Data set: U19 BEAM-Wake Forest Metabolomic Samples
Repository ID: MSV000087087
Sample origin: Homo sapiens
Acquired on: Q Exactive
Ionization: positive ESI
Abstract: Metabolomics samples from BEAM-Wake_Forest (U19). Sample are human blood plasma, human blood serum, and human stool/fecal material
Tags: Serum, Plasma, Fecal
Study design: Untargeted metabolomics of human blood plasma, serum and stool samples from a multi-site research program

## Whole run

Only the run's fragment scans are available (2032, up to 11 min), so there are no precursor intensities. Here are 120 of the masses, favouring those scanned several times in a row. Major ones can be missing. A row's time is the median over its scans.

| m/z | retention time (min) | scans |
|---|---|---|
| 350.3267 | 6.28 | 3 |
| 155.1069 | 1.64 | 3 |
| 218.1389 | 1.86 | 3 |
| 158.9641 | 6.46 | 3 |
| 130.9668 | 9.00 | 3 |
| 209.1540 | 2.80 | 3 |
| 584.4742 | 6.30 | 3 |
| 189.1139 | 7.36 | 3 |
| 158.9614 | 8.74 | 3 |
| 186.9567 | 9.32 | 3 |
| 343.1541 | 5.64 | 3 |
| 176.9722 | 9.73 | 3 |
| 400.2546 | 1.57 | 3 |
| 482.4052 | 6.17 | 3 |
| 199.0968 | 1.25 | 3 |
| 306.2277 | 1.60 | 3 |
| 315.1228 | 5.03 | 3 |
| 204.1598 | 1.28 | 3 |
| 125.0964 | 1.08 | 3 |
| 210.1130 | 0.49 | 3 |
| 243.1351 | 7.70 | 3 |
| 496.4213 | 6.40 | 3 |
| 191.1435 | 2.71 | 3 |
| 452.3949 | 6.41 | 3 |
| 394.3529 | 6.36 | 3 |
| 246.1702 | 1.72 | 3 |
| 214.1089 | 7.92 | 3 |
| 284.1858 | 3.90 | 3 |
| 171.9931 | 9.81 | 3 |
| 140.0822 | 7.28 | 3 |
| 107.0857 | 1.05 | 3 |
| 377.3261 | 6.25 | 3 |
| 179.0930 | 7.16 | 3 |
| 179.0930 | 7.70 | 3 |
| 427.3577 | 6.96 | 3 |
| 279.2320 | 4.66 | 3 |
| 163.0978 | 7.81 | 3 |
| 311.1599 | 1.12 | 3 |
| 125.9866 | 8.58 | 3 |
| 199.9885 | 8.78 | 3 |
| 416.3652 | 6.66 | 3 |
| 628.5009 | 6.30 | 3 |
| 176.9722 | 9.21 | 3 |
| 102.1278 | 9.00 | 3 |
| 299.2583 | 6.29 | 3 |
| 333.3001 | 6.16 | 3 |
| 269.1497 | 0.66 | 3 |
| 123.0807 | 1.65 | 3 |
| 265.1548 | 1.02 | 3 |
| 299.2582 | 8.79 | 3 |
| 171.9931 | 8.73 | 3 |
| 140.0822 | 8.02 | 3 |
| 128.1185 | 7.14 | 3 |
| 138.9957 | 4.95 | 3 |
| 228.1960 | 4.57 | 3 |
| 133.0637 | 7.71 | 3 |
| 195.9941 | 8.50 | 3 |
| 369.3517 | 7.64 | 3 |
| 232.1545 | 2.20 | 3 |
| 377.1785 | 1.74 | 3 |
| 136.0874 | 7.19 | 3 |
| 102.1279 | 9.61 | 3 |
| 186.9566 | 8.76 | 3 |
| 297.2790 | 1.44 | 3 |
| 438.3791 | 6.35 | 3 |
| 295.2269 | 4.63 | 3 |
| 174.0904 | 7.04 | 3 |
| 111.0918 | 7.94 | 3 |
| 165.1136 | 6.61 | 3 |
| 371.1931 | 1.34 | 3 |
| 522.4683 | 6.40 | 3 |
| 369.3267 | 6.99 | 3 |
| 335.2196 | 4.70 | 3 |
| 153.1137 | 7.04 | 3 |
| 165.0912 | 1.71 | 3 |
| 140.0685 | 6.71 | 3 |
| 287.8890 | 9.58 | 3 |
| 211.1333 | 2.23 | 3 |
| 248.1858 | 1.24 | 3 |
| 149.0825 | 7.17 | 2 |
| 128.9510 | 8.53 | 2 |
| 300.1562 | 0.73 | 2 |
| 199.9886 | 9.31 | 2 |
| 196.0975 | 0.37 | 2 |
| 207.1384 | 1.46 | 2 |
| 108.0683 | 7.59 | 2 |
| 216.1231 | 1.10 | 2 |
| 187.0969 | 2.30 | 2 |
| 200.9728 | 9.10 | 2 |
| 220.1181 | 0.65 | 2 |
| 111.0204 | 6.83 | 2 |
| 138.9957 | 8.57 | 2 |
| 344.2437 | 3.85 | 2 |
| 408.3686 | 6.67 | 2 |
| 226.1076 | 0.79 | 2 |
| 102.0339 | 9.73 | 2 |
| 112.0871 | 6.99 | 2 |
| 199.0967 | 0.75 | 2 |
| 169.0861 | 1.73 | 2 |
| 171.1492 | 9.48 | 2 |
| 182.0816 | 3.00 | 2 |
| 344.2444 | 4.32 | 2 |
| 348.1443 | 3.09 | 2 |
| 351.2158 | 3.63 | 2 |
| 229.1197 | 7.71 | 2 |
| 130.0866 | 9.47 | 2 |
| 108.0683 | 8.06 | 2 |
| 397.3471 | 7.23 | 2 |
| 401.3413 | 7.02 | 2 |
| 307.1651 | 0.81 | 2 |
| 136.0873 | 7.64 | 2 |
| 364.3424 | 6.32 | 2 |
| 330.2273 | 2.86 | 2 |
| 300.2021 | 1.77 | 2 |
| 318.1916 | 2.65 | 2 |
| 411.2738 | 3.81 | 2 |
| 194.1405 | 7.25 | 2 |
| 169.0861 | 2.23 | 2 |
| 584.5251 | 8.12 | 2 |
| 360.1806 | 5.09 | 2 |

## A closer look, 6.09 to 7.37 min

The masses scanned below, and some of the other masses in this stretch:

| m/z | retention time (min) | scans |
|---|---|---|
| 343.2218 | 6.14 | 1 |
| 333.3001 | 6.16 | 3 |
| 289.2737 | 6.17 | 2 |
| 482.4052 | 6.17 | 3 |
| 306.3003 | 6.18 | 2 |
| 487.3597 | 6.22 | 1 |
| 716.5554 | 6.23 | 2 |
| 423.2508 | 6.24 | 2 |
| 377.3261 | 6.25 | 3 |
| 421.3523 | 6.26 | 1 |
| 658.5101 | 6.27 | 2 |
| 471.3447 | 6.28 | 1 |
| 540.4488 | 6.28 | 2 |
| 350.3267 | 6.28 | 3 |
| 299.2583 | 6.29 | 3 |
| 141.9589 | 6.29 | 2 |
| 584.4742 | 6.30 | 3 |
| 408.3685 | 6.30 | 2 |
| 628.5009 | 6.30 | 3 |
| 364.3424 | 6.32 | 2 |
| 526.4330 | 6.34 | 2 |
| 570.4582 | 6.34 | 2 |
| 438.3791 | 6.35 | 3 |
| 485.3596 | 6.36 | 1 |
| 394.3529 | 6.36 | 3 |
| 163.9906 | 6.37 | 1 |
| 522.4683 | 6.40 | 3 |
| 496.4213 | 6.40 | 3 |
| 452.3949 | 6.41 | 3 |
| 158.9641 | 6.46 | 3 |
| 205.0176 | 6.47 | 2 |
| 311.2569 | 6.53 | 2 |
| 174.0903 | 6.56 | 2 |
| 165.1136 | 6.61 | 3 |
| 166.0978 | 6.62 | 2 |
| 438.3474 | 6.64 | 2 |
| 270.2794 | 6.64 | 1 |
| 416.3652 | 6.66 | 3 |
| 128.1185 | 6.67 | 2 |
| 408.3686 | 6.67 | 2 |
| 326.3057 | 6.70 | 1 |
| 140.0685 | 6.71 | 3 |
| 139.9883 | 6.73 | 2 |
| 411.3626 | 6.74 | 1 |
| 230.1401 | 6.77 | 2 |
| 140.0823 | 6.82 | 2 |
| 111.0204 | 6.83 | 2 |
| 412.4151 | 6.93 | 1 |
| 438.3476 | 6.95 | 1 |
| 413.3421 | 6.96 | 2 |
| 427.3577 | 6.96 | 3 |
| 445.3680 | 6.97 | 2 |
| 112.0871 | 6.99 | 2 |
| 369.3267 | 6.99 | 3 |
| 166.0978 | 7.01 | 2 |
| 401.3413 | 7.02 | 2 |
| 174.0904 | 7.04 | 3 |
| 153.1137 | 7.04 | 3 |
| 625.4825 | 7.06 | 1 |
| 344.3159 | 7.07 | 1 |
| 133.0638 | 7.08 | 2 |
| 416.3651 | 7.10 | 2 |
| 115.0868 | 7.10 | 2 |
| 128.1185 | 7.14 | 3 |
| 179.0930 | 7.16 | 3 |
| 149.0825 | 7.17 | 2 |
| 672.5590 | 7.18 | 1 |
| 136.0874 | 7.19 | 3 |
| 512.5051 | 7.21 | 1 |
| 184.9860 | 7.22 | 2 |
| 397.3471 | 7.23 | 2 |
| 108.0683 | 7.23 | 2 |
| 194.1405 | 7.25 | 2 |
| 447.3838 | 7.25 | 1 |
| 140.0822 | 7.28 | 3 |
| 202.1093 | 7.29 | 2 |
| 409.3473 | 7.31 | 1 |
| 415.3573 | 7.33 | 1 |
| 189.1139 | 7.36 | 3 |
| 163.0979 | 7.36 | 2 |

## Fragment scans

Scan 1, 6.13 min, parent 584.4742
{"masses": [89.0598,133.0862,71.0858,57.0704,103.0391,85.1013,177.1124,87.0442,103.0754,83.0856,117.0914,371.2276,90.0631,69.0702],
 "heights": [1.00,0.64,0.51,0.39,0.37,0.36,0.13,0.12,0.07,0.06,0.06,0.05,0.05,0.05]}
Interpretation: Tentatively CCCCCCCCCCCCCCOCCOCCOCCOCCOCCOCCOCCOCCO or a related isomer (C30H62O9, [M+NH4]+). Estimated probability 0.51.
Fragment ions: 57.0704 = C4H9+ | 69.0702 = C5H9+ | 71.0858 = C5H11+ | 83.0856 = C6H11+ | 85.1013 = C6H13+ | 87.0442 = C4H7O2+ | 89.0598 = C4H9O2+ | 103.0391 = C4H7O3+ | 103.0754 = C5H11O2+ | 117.0914 = C6H13O2+ | 133.0862 = C6H13O3+ | 177.1124 = C8H17O4+ | 371.2276 = C16H35O9+

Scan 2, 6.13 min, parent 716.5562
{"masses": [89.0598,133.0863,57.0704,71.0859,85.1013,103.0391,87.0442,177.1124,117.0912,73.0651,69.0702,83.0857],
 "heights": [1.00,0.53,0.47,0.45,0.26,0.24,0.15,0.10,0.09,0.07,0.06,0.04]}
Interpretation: Fragments with one fitting formula: 133.0863 C6H13O3+, 117.0912 C6H13O2+, 103.0391 C4H7O3+, 89.0598 C4H9O2+, 87.0442 C4H7O2+, 85.1013 C6H13+, 73.0651 C4H9O+, 71.0859 C5H11+, 69.0702 C5H9+, 57.0704 C4H9+. No formula scored well. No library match.

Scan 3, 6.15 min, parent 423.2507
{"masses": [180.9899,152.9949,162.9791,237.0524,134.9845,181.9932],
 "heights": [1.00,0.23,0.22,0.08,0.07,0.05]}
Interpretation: Tentatively dibutyl 2-dibutoxyphosphorylbutanedioate, CCCCOC(=O)CC(C(=O)OCCCC)P(=O)(OCCCC)OCCCC (C20H39O7P, [M+H]+). Estimated probability 0.64.
Fragment ions: 134.9845 = C3H4O4P+ | 152.9949 = C3H6O5P+ | 162.9791 = C4H4O5P+ | 180.9899 = C4H6O6P+ | 237.0524 = C8H14O6P+
Possible structures for C20H39O7P [M+H]+ (probability): dibutyl 2-dibutoxyphosphorylbutanedioate, CCCCOC(=O)CC(C(=O)OCCCC)P(=O)(OCCCC)OCCCC, p=0.64 | other, p=0.36

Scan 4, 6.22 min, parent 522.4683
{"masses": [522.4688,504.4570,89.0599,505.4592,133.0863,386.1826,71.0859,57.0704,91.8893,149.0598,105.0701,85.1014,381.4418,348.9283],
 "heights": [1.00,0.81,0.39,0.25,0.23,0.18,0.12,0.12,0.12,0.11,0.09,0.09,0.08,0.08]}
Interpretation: Tentative composition C36H60NO+. A better scan would help confirm this.

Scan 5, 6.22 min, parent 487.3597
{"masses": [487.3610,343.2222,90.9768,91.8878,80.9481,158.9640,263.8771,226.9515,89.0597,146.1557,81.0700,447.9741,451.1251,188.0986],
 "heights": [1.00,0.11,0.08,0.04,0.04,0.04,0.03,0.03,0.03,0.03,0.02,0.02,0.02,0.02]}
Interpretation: Tentative composition C25H52NaO7+. This ion alone may not settle the call.

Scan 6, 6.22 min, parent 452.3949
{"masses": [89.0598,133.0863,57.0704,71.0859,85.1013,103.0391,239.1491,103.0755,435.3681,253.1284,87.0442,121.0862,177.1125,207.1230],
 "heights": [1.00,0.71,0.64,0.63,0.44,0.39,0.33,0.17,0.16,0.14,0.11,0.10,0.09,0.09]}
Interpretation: Tentatively CCCCCCCCCCCCCCOCCOCCOCCOCCOCCO or a related isomer (C24H50O6, [M+NH4]+). Estimated probability 0.57.
Fragment ions: 57.0704 = C4H9+ | 71.0859 = C5H11+ | 85.1013 = C6H13+ | 87.0442 = C4H7O2+ | 103.0391 = C4H7O3+ | 103.0755 = C5H11O2+ | 121.0862 = C5H13O3+ | 207.1230 = C9H19O5+ | 239.1491 = C10H23O6+ | 435.3681 = C24H51O6+ (NH3 lost)

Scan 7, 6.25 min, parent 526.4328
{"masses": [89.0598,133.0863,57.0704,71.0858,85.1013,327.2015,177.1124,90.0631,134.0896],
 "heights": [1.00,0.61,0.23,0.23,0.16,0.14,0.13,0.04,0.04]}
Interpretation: Tentatively CCCCCCCCCCCCCOCCOCCOCCOCCOCCOCCOCCO or a related isomer (C27H56O8, [M+NH4]+). Estimated probability 0.69.
Fragment ions: 57.0704 = C4H9+ | 71.0858 = C5H11+ | 85.1013 = C6H13+ | 327.2015 = C14H31O8+

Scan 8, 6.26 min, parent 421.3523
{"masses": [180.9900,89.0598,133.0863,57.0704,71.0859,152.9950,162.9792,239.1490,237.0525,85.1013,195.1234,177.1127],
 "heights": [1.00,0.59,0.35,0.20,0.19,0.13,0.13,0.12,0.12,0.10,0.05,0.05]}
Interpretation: Likely formula C23H48O6 ([M+H]+, ion C23H49O6+). Estimated probability 0.95.
Fragment ions: 57.0704 = C4H9+ | 71.0859 = C5H11+ | 85.1013 = C6H13+ | 195.1234 = C8H19O5+ | 239.1490 = C10H23O6+

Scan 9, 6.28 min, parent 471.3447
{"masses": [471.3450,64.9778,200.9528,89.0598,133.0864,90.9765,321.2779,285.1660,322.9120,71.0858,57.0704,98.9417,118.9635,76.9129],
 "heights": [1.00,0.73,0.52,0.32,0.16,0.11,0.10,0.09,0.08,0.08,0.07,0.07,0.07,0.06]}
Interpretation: Tentative composition C28H48NaO4+. This ion alone may not settle the call.

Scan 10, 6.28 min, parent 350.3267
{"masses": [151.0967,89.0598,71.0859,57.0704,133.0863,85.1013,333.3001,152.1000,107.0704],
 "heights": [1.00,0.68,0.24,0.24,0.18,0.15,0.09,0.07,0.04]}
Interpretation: Tentatively 2-[2-(2-tridecoxyethoxy)ethoxy]ethanol, CCCCCCCCCCCCCOCCOCCOCCO or a related isomer (C19H40O4, [M+NH4]+). Estimated probability 0.59.
Fragment ions: 57.0704 = C4H9+ | 71.0859 = C5H11+ | 85.1013 = C6H13+ | 107.0704 = C4H11O3+ | 151.0967 = C6H15O4+ | 333.3001 = C19H41O4+ (NH3 lost)

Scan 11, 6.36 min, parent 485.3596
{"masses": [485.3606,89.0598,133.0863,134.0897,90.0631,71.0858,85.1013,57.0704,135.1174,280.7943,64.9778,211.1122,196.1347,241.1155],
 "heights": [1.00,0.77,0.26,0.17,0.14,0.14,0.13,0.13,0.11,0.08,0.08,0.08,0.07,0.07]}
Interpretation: Likely formula C29H50O4 ([M+Na]+, ion C29H50NaO4+). This ion alone may not settle the call. Estimated probability 0.79.
Fragment ions: 57.0704 = C4H9+ | 71.0858 = C5H11+ | 85.1013 = C6H13+ | 135.1174 = C10H15+ | 211.1122 = C15H15O+ | 485.3606 = C29H50NaO4+ (precursor)

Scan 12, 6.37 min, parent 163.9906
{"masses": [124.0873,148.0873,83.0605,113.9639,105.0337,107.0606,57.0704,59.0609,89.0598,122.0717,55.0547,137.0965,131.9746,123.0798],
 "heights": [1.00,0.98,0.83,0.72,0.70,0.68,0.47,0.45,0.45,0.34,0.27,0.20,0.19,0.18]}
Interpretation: No formula scored well. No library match.

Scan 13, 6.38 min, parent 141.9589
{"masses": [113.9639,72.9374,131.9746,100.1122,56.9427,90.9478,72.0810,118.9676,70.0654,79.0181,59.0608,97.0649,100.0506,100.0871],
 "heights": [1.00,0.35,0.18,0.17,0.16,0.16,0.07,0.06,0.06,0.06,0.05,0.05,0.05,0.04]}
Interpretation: Likely inorganic or metal-containing ion. Estimated probability 0.80.

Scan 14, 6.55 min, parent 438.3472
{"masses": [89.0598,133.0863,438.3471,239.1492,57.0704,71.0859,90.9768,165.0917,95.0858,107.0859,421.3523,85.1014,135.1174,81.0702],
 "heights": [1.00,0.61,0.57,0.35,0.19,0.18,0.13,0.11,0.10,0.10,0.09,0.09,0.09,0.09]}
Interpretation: Fragments with one fitting formula: 165.0917 C10H13O2+, 135.1174 C10H15+, 133.0863 C6H13O3+, 107.0859 C8H11+, 95.0858 C7H11+, 89.0598 C4H9O2+, 85.1014 C6H13+, 81.0702 C6H9+, 71.0859 C5H11+, 57.0704 C4H9+. No formula scored well. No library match.

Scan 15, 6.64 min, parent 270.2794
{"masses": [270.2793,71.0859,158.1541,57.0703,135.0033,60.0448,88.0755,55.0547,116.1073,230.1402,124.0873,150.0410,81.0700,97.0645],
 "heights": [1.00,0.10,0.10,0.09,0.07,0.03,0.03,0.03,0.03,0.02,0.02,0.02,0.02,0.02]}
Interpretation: The ion is C17H36NO+. Estimated probability 0.94.
Fragment ions: 55.0547 = C4H7+ | 57.0703 = C4H9+ | 60.0448 = C2H6NO+ | 71.0859 = C5H11+ | 81.0700 = C6H9+ | 88.0755 = C4H10NO+ | 97.0645 = C6H9O+ | 116.1073 = C6H14NO+ | 158.1541 = C9H20NO+ | 270.2793 = C17H36NO+ (precursor)
Possible structures for C17H35NO [M+H]+ (probability): Heptadecanamide, CCCCCCCCCCCCCCCCC(N)=O, p=0.07 | Capsi-amide, CC(=O)NCCCCCCCCCCCCC(C)C, p=0.06 | other, p=0.87

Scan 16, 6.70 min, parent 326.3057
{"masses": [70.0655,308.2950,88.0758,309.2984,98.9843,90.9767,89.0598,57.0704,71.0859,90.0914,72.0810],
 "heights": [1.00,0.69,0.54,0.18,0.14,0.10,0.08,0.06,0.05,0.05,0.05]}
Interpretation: Likely formula C20H39NO2 ([M+H]+, ion C20H40NO2+). Estimated probability 0.74.
Fragment ions: 57.0704 = C4H9+ | 70.0655 = C4H8N+ | 71.0859 = C5H11+ | 72.0810 = C4H10N+ | 88.0758 = C4H10NO+ | 90.0914 = C4H12NO+ | 308.2950 = C20H38NO+ (H2O lost)
Possible structures for C20H39NO2 [M+H]+ (probability): N-(4-oxobutyl)hexadecanamide, CCCCCCCCCCCCCCCC(=O)NCCCC=O, p=0.21 | other, p=0.79

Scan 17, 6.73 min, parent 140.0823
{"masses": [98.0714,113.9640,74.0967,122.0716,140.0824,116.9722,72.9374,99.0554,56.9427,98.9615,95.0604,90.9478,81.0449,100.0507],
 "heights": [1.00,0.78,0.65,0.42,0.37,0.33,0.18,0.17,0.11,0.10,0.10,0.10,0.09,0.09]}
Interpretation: Likely formula C6H9N3O ([M+H]+, ion C6H10N3O+).

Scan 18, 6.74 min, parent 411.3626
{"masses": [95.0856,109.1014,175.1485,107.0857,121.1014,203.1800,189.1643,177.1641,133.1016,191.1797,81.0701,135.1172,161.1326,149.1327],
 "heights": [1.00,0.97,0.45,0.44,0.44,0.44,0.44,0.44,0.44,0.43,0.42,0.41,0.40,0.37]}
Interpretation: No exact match. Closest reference: Ursolic acid, CC1CCC2(C(=O)O)CCC3(C)C(=CCC4C5(C)CCC(O)C(C)(C)C5CCC43C)C2C1C ([M+H-H2O]+ 439.3571), shifted by -27.9949 (-CO). That gives C29H47O+. The scaffold is a hypothesis.
Fragment ions: 81.0701 = C6H9+ | 95.0856 = C7H11+ | 107.0857 = C8H11+ | 109.1014 = C8H13+ | 121.1014 = C9H13+ | 133.1016 = C10H13+ | 135.1172 = C10H15+ | 149.1327 = C11H17+ | 161.1326 = C12H17+ | 175.1485 = C13H19+ | 177.1641 = C13H21+ | 189.1643 = C14H21+ | 191.1797 = C14H23+ | 203.1800 = C15H23+

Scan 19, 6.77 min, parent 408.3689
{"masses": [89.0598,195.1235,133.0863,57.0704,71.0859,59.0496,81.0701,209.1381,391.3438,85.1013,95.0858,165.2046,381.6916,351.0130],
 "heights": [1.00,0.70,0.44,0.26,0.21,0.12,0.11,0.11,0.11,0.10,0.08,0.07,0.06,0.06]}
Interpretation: Tentatively 2-[2-[2-(2-tetradecoxyethoxy)ethoxy]ethoxy]ethanol, CCCCCCCCCCCCCCOCCOCCOCCOCCO or a related isomer (C22H46O5, [M+NH4]+). Estimated probability 0.65.
Fragment ions: 57.0704 = C4H9+ | 59.0496 = C3H7O+ | 71.0859 = C5H11+ | 81.0701 = C6H9+ | 85.1013 = C6H13+ | 95.0858 = C7H11+ | 195.1235 = C8H19O5+ | 209.1381 = C9H21O5+ | 391.3438 = C22H47O5+ (NH3 lost)

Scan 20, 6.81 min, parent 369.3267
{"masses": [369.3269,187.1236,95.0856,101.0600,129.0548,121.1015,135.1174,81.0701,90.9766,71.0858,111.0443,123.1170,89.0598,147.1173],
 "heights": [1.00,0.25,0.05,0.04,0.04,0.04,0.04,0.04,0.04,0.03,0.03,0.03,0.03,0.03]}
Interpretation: Tentative composition C25H41N2+. Estimated probability 0.83.
Fragment ions: 71.0858 = C5H11+ | 81.0701 = C6H9+ | 95.0856 = C7H11+ | 121.1015 = C9H13+ | 123.1170 = C9H15+ | 135.1174 = C10H15+ | 147.1173 = C11H15+ | 187.1236 = C12H15N2+ | 369.3269 = C25H41N2+ (precursor)

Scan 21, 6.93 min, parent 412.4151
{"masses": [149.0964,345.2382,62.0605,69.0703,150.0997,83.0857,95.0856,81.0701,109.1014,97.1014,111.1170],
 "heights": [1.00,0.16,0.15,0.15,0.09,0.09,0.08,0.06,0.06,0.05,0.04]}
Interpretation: Tentative composition C26H54NO2+. The call may need more than this one scan.

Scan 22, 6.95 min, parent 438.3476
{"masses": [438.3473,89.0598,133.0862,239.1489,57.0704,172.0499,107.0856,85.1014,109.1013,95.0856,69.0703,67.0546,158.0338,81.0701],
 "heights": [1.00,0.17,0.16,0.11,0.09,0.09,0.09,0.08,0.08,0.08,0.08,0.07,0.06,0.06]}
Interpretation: Fragments with one fitting formula: 133.0862 C6H13O3+, 109.1013 C8H13+, 107.0856 C8H11+, 95.0856 C7H11+, 89.0598 C4H9O2+, 85.1014 C6H13+, 81.0701 C6H9+, 69.0703 C5H9+, 67.0546 C5H7+, 57.0704 C4H9+. No formula scored well. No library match.

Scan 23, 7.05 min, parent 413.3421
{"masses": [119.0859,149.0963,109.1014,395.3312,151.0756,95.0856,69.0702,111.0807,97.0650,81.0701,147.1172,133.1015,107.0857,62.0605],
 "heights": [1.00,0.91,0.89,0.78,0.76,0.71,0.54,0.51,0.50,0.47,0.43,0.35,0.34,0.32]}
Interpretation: The ion is C28H45O2+. Estimated probability 1.00.
Fragment ions: 69.0702 = C5H9+ | 81.0701 = C6H9+ | 95.0856 = C7H11+ | 97.0650 = C6H9O+ | 107.0857 = C8H11+ | 109.1014 = C8H13+ | 111.0807 = C7H11O+ | 119.0859 = C9H11+ | 133.1015 = C10H13+ | 147.1172 = C11H15+ | 149.0963 = C10H13O+ | 151.0756 = C9H11O2+ | 395.3312 = C28H43O+ (H2O lost)
Possible structures for C28H44O2 [M+H]+ (probability): 1alpha-hydroxyvitamin D2, C=C1C(=CC=C2CCCC3(C)C2CCC3C(C)C=CC(C)C(C)C)CC(O)CC1O, p=0.10 | 3beta-hydroxyergosta-8,24(28)-dien-7-one, C=C(CCC(C)C1CCC2C3=C(CCC21C)C1(C)CCC(O)CC1CC3=O)C(C)C, p=0.05 | other, p=0.85

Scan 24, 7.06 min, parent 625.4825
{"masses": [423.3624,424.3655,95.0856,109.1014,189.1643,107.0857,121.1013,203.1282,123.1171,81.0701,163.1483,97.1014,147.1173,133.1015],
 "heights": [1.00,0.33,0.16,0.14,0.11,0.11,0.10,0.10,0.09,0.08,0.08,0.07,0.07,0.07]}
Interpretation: The ion is C40H65O5+. Estimated probability 0.91.
Fragment ions: 81.0701 = C6H9+ | 95.0856 = C7H11+ | 97.1014 = C7H13+ | 107.0857 = C8H11+ | 109.1014 = C8H13+ | 121.1013 = C9H13+ | 123.1171 = C9H15+ | 133.1015 = C10H13+ | 147.1173 = C11H15+ | 163.1483 = C12H19+ | 189.1643 = C14H21+ | 203.1282 = C10H19O4+ | 423.3624 = C30H47O+

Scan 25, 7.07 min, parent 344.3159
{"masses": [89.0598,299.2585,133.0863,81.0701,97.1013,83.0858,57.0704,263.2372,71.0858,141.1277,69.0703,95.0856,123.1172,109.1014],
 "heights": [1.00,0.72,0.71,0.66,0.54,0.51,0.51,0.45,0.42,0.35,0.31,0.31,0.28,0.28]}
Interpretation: Likely formula C20H38O3 ([M+NH4]+, ion C20H42NO3+). Estimated probability 0.84.
Fragment ions: 57.0704 = C4H9+ | 69.0703 = C5H9+ | 71.0858 = C5H11+ | 81.0701 = C6H9+ | 83.0858 = C6H11+ | 95.0856 = C7H11+ | 97.1013 = C7H13+ | 109.1014 = C8H13+ | 123.1172 = C9H15+ | 141.1277 = C9H17O+ | 263.2372 = C18H31O+ | 299.2585 = C18H35O3+ (C2H7N lost)

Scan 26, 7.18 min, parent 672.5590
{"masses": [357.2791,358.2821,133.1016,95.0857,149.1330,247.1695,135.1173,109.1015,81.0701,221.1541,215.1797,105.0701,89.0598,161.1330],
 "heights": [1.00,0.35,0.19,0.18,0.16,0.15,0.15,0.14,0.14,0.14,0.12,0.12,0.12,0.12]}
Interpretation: Likely formula C42H70O5 ([M+NH4]+, ion C42H74NO5+). Estimated probability 0.94.
Fragment ions: 81.0701 = C6H9+ | 95.0857 = C7H11+ | 105.0701 = C8H9+ | 109.1015 = C8H13+ | 133.1016 = C10H13+ | 135.1173 = C10H15+ | 149.1330 = C11H17+ | 161.1330 = C12H17+ | 215.1797 = C16H23+ | 221.1541 = C14H21O2+ | 247.1695 = C16H23O2+ | 357.2791 = C24H37O2+
Possible structures for C42H70O5 [M+NH4]+ (probability): CCCCCC=CCC=CCCCCCCCC(=O)OC1CCC2(C)C(CCC3C2CC(O)C2(C)C(C(C)CCC(=O)O)CCC32)C1, p=0.14 | CCCCCC=CCC=CCCCCCCCC(=O)OC1CCC2(C)C(C1)CC(O)C1C2CCC2(C)C(C(C)CCC(=O)O)CCC12 (in silico), p=0.11 | other, p=0.75

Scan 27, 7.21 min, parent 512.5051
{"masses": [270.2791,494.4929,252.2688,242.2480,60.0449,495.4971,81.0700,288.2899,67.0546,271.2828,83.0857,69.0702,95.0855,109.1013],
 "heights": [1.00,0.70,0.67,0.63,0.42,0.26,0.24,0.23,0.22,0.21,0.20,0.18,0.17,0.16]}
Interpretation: Likely formula C32H65NO3 ([M+H]+, ion C32H66NO3+). Estimated probability 0.93.
Fragment ions: 60.0449 = C2H6NO+ | 67.0546 = C5H7+ | 69.0702 = C5H9+ | 81.0700 = C6H9+ | 83.0857 = C6H11+ | 95.0855 = C7H11+ | 109.1013 = C8H13+ | 242.2480 = C15H32NO+ | 252.2688 = C17H34N+ | 270.2791 = C17H36NO+ | 288.2899 = C17H38NO2+ | 494.4929 = C32H64NO2+ (H2O lost)

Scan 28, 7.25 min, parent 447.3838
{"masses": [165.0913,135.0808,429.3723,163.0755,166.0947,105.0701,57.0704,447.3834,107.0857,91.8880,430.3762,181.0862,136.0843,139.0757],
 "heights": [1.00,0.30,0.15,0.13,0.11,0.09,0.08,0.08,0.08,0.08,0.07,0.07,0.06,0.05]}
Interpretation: The ion is C29H51O3+. Estimated probability 1.00. Likely class: Prenol lipids.
Fragment ions: 57.0704 = C4H9+ | 105.0701 = C8H9+ | 107.0857 = C8H11+ | 135.0808 = C9H11O+ | 139.0757 = C8H11O2+ | 163.0755 = C10H11O2+ | 165.0913 = C10H13O2+ | 181.0862 = C10H13O3+ | 429.3723 = C29H49O2+ (H2O lost) | 447.3834 = C29H51O3+ (precursor)

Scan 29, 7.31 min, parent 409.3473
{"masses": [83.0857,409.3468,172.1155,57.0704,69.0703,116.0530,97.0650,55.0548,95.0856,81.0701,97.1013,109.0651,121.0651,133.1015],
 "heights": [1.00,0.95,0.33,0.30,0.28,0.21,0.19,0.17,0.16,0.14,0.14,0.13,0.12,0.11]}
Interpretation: Tentative composition C29H45O+. This ion alone may not settle the call. Estimated probability 0.64.
Fragment ions: 55.0548 = C4H7+ | 57.0704 = C4H9+ | 69.0703 = C5H9+ | 81.0701 = C6H9+ | 83.0857 = C6H11+ | 95.0856 = C7H11+ | 97.0650 = C6H9O+ | 97.1013 = C7H13+ | 109.0651 = C7H9O+ | 121.0651 = C8H9O+ | 133.1015 = C10H13+ | 409.3468 = C29H45O+ (precursor)

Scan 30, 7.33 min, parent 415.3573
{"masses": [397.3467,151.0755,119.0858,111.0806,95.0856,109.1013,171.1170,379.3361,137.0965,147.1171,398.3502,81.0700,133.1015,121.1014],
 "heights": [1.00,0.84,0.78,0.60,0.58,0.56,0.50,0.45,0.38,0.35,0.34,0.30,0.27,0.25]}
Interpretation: The ion is C28H47O2+. Estimated probability 1.00.
Fragment ions: 81.0700 = C6H9+ | 95.0856 = C7H11+ | 109.1013 = C8H13+ | 111.0806 = C7H11O+ | 119.0858 = C9H11+ | 121.1014 = C9H13+ | 133.1015 = C10H13+ | 137.0965 = C9H13O+ | 147.1171 = C11H15+ | 151.0755 = C9H11O2+ | 171.1170 = C13H15+ | 379.3361 = C28H43+ (2 H2O lost) | 397.3467 = C28H45O+ (H2O lost)

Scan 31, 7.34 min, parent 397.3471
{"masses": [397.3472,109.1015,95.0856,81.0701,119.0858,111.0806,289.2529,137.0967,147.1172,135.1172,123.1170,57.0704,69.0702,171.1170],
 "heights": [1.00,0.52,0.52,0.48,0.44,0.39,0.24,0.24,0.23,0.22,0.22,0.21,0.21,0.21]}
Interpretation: The ion is C28H45O+. Estimated probability 0.98. Likely class: Steroids and steroid derivatives.
Fragment ions: 57.0704 = C4H9+ | 69.0702 = C5H9+ | 81.0701 = C6H9+ | 95.0856 = C7H11+ | 109.1015 = C8H13+ | 111.0806 = C7H11O+ | 119.0858 = C9H11+ | 123.1170 = C9H15+ | 135.1172 = C10H15+ | 137.0967 = C9H13O+ | 147.1172 = C11H15+ | 171.1170 = C13H15+ | 289.2529 = C20H33O+ | 397.3472 = C28H45O+ (precursor)

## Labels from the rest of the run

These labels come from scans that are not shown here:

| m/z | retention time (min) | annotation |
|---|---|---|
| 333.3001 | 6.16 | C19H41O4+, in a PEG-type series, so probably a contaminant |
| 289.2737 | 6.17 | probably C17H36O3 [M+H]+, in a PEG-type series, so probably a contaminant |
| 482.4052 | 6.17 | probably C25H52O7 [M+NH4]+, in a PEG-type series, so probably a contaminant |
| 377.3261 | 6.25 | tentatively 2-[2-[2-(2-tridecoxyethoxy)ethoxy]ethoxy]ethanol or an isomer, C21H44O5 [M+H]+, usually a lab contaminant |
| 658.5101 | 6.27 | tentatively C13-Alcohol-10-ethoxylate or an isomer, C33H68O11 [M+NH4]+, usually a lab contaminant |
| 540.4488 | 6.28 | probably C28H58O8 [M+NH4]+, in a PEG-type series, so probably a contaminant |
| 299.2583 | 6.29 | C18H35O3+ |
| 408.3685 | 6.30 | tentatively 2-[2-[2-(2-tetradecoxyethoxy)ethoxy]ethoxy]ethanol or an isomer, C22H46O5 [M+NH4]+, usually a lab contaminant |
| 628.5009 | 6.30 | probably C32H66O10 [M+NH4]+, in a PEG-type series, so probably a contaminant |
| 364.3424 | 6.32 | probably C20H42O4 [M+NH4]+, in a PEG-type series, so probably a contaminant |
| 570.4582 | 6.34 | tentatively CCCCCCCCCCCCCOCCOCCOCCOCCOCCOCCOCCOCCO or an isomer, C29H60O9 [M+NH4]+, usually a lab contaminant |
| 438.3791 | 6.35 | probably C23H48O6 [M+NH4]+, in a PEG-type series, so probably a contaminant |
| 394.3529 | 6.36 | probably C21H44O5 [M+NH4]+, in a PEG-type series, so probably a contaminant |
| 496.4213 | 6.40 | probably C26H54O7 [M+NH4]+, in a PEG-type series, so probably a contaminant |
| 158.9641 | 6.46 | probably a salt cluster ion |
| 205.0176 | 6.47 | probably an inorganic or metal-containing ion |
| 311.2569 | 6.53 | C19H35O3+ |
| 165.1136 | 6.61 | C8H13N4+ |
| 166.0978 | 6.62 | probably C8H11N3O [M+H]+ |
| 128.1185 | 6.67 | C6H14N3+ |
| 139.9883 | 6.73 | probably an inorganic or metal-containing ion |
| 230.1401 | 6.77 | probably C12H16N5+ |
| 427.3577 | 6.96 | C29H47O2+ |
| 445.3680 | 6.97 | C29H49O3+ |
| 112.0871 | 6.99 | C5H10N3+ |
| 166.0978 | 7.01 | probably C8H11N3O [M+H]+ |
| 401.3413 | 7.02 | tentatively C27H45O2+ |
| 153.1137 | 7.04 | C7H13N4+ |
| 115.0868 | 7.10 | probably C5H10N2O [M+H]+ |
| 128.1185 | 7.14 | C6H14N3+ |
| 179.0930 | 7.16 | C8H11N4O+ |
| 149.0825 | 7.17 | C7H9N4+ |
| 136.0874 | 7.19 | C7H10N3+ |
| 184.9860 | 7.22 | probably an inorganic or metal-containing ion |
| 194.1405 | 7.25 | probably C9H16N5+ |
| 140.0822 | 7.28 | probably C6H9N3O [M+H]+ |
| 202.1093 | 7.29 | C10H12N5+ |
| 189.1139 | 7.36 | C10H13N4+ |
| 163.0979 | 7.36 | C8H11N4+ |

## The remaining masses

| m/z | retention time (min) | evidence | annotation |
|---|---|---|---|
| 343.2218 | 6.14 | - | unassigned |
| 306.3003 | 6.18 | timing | probably [M+NH4]+ of the molecule that gives 289.2737 (C17H36O3), in a PEG-type series, so probably a contaminant |
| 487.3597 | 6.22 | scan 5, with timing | probably [M+Na]+ of the molecule that gives 482.4052 (C25H52O7), in a PEG-type series, so probably a contaminant |
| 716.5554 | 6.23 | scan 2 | unassigned |
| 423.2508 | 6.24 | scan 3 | tentatively dibutyl 2-dibutoxyphosphorylbutanedioate, C20H39O7P [M+H]+, usually a lab contaminant |
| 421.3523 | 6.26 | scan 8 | probably C23H48O6 [M+H]+, in a PEG-type series, so probably a contaminant |
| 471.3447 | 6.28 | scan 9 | tentatively C28H48NaO4+ |
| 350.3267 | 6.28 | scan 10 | tentatively 2-[2-(2-tridecoxyethoxy)ethoxy]ethanol or an isomer, C19H40O4 [M+NH4]+, usually a lab contaminant |
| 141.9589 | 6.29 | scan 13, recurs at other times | probably an inorganic or metal-containing ion (perhaps background, or a peak's tail) |
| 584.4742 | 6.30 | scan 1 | tentatively CCCCCCCCCCCCCCOCCOCCOCCOCCOCCOCCOCCOCCO or an isomer, C30H62O9 [M+NH4]+, usually a lab contaminant |
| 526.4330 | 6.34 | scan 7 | tentatively CCCCCCCCCCCCCOCCOCCOCCOCCOCCOCCOCCO or an isomer, C27H56O8 [M+NH4]+, usually a lab contaminant |
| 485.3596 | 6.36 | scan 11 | probably C29H50O4 [M+Na]+ |
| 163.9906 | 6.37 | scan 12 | unassigned |
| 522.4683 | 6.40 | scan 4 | tentatively C36H60NO+ |
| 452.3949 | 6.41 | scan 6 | tentatively CCCCCCCCCCCCCCOCCOCCOCCOCCOCCO or an isomer, C24H50O6 [M+NH4]+, usually a lab contaminant |
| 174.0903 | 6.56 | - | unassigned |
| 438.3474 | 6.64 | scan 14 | unassigned |
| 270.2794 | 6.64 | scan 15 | C17H36NO+ |
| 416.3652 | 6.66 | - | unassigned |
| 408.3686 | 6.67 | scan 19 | tentatively 2-[2-[2-(2-tetradecoxyethoxy)ethoxy]ethoxy]ethanol or an isomer, C22H46O5 [M+NH4]+, usually a lab contaminant |
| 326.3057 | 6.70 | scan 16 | probably C20H39NO2 [M+H]+ |
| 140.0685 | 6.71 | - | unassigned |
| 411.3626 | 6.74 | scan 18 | C29H47O+ |
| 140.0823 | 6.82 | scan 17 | probably C6H9N3O [M+H]+ |
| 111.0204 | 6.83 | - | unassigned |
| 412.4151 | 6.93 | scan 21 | tentatively C26H54NO2+ |
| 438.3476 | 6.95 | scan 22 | unassigned |
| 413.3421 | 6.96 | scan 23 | C28H45O2+ |
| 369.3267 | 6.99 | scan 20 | tentatively C25H41N2+ |
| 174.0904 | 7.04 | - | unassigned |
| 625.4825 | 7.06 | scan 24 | C40H65O5+ |
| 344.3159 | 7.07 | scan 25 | probably C20H38O3 [M+NH4]+ |
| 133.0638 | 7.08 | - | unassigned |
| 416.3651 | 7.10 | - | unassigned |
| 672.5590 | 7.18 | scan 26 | probably C42H70O5 [M+NH4]+ |
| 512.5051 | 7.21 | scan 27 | probably C32H65NO3 [M+H]+ |
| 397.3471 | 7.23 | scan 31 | C28H45O+ |
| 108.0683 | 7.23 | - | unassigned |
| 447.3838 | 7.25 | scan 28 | C29H51O3+ |
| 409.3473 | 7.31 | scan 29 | tentatively C29H45O+ |
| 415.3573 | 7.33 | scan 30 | C28H47O2+ |

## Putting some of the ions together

- At 6.17 min, 2 masses probably come from one molecule, C17H36O3, in a PEG-type series, so probably a contaminant: 289.2737 [M+H]+ and 306.3003 [M+NH4]+.
- At 6.17 min, 2 masses probably come from one molecule, C25H52O7, in a PEG-type series, so probably a contaminant: 482.4052 [M+NH4]+ and 487.3597 [M+Na]+.